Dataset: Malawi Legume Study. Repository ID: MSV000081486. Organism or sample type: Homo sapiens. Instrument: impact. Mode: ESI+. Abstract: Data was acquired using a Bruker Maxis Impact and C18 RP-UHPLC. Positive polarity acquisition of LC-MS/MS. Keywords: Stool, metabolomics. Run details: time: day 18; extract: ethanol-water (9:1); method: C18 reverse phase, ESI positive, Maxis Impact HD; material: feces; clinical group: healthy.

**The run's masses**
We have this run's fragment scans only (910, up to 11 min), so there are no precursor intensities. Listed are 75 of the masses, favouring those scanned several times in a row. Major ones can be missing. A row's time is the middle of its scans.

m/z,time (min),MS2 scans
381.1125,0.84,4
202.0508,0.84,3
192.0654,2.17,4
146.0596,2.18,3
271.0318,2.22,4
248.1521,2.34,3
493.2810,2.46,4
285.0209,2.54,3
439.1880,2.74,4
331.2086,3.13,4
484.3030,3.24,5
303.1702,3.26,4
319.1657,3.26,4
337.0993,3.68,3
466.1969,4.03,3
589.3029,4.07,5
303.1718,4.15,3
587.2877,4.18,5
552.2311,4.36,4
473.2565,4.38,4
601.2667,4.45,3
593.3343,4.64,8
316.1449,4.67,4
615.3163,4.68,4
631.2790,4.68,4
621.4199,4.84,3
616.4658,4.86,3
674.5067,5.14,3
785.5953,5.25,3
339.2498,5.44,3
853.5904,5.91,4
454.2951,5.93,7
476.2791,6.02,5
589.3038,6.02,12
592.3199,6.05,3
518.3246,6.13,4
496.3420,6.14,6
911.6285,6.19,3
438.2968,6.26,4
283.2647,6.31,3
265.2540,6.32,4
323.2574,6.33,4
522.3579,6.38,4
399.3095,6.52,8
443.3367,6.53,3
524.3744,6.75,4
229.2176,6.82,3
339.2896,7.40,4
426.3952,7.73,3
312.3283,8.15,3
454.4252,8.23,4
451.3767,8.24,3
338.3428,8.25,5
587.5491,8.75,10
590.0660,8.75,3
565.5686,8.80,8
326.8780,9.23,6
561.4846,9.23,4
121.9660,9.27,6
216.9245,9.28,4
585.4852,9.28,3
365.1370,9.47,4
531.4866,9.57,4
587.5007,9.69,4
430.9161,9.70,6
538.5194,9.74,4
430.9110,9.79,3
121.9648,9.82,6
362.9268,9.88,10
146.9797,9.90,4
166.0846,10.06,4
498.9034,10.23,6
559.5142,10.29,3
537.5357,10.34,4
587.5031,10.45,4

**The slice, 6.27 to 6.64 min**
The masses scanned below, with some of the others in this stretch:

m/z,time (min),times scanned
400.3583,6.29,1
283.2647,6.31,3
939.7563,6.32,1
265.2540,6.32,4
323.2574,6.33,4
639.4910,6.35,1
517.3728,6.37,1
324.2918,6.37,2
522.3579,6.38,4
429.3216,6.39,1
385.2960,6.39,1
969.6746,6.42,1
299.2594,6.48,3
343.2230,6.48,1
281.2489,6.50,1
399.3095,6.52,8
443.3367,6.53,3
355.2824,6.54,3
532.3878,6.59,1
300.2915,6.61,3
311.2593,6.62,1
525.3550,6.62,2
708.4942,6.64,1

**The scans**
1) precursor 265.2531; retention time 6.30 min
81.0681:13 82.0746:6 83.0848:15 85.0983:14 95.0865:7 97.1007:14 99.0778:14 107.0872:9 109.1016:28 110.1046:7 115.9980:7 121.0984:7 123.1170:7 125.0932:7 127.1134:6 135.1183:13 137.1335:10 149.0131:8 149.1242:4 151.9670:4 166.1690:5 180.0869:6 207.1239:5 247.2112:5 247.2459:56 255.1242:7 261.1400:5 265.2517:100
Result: Composition C18H33O+; not identified further.

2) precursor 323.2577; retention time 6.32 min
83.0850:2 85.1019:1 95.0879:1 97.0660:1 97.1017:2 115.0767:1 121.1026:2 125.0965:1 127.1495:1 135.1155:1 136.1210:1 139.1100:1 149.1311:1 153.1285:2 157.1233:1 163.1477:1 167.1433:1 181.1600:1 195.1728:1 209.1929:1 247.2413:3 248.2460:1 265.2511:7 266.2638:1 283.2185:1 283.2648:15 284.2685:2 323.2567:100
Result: Ion formula probably C18H36NaO3+.
Fragment ions:
83.0850 = C6H11+
85.1019 = C6H13+
97.0660 = C6H9O+
97.1017 = C7H13+
125.0965 = C8H13O+
127.1495 = C9H19+
139.1100 = C7H16NaO+
153.1285 = C10H17O+
157.1233 = C9H17O2+
163.1477 = C12H19+
167.1433 = C11H19O+
181.1600 = C12H21O+
195.1728 = C11H24NaO+
283.2648 = C18H35O2+ (HNaO lost)
323.2567 = C18H36NaO3+ (precursor)

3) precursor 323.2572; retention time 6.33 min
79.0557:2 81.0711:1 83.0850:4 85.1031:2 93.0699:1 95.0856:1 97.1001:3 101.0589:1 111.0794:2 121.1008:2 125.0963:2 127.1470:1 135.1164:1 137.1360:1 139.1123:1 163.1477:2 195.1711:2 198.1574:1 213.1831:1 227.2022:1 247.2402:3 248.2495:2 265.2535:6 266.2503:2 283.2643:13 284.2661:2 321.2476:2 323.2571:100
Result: Ion formula probably C18H36NaO3+.
Fragment ions:
81.0711 = C6H9+
83.0850 = C6H11+
93.0699 = C7H9+
95.0856 = C7H11+
97.1001 = C7H13+
101.0589 = C5H9O2+
121.1008 = C9H13+
125.0963 = C8H13O+
127.1470 = C9H19+
135.1164 = C10H15+
139.1123 = C9H15O+
163.1477 = C12H19+
195.1711 = C11H24NaO+
227.2022 = C14H27O2+ (C4H9NaO lost)
265.2535 = C18H33O+
283.2643 = C18H35O2+ (HNaO lost)
323.2571 = C18H36NaO3+ (precursor)

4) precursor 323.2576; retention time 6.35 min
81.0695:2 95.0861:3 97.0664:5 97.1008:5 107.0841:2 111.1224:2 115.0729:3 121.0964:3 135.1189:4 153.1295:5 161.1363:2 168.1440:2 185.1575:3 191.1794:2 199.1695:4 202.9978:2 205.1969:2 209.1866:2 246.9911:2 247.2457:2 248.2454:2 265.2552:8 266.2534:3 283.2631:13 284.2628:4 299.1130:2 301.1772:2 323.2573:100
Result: Ion formula probably C20H35O3+.

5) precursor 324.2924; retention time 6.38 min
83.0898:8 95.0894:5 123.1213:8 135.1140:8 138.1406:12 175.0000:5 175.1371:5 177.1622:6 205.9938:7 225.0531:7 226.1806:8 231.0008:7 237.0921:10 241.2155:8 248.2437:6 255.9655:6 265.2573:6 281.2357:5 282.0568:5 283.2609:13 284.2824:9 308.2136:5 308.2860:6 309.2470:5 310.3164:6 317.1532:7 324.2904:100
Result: Composition C20H38NO2+; not identified further. This scan alone may not settle the call.

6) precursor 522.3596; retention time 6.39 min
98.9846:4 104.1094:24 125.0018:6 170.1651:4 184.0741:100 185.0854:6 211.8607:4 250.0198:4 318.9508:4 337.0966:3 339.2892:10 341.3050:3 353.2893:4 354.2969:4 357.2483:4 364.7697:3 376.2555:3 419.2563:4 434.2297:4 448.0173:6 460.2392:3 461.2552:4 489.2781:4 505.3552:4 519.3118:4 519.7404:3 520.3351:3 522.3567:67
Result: Ion formula probably C26H53NO7P+. Likely class: Glycerophospholipids.
Fragment ions:
184.0741 = C5H15NO4P+
339.2892 = C21H39O3+
522.3567 = C26H53NO7P+ (precursor)

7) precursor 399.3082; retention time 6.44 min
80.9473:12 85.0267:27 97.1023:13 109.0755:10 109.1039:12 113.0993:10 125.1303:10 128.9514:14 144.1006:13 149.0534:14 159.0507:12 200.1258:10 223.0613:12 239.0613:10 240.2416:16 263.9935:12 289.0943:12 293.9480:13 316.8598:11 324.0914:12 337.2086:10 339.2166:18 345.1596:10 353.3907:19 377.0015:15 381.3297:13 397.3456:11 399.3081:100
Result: Ion formula probably C21H44NaO5+. Another ion of the same compound would help confirm this. Some main peaks are unassigned, so the spectrum may be mixed.

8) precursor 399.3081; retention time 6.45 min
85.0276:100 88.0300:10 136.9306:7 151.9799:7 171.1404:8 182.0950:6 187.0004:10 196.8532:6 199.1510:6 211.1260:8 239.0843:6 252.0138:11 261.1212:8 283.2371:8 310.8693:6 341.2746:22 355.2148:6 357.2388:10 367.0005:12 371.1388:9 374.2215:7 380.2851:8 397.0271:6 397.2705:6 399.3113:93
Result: C21H44NaO5+; most likely C21H44O5 as [M+Na]+. No structure assigned. Likely class: Organooxygen compounds. Another ion of the same compound would help confirm this.
Fragment ions:
85.0276 = C4H5O2+
399.3113 = C21H44NaO5+ (precursor)

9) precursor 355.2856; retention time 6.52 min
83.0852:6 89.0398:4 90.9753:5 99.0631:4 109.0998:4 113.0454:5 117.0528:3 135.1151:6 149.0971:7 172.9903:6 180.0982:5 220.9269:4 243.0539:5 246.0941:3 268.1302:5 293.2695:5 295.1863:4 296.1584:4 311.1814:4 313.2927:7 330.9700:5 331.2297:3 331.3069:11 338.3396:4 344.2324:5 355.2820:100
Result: Ion formula probably C21H39O4+. This scan alone may not settle the call.

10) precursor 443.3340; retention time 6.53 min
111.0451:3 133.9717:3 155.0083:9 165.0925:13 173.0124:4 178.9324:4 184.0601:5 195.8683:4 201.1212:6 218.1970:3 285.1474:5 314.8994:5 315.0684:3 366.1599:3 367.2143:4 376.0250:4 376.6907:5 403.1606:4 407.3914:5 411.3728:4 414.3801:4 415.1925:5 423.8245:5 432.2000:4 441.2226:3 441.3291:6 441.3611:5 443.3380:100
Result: Ion formula probably C23H48NaO6+. Another ion of the same compound would help confirm this.

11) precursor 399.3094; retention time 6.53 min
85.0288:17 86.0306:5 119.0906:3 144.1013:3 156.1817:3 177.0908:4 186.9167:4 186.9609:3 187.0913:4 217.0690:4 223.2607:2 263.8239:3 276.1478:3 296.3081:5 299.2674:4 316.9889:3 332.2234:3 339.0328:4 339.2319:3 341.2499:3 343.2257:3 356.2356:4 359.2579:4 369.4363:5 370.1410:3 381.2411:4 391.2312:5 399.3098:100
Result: Ion formula probably C21H44NaO5+. Another ion of the same compound would help confirm this.

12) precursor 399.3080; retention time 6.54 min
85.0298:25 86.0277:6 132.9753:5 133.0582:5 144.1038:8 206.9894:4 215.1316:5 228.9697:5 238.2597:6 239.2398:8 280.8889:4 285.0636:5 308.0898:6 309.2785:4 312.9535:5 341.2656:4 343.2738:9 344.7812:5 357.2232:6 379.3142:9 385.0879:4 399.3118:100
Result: Ion formula probably C21H44NaO5+. Another ion of the same compound would help confirm this.

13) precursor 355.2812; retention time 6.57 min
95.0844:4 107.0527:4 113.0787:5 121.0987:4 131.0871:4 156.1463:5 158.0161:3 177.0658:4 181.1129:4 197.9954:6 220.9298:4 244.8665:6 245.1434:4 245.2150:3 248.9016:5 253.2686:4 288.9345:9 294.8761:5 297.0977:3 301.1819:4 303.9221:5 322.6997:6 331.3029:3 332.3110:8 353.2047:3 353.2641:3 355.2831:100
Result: Ion formula probably C19H40NaO4+. Another ion of the same compound would help confirm this.

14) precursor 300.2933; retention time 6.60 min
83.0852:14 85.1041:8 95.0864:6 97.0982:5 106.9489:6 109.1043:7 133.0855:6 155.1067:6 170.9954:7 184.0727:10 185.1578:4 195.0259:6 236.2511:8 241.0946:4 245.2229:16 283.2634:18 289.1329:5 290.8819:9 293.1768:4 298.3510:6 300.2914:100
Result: By mass alone: 95.0864 C7H11+, 83.0852 C6H11+.

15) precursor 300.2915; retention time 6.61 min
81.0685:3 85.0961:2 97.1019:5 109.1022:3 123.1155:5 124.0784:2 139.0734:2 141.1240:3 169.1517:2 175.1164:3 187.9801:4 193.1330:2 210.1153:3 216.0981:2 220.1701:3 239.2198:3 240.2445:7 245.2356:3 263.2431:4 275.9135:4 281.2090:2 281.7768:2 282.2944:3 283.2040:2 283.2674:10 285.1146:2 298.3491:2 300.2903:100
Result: C18H38NO2+; most likely C18H37NO2 as [M+H]+. No structure assigned.

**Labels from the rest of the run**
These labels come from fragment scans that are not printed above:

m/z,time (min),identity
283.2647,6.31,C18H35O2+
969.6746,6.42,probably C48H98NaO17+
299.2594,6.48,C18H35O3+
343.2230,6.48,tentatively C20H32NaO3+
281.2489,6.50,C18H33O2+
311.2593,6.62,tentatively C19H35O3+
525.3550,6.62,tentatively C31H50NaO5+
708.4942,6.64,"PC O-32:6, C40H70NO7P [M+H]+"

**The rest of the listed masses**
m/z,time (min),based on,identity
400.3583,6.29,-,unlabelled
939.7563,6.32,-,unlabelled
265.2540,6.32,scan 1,probably C18H33O+
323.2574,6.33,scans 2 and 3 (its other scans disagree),tentatively C18H36NaO3+
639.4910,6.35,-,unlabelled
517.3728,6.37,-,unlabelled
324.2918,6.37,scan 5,probably C20H38NO2+
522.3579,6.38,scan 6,tentatively C26H53NO7P+
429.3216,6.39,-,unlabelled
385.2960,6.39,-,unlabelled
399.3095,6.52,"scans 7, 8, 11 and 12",probably C21H44O5 [M+Na]+
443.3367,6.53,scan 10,tentatively C23H48NaO6+
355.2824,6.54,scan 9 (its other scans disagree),tentatively C21H39O4+
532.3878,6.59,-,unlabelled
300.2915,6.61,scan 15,probably C18H37NO2 [M+H]+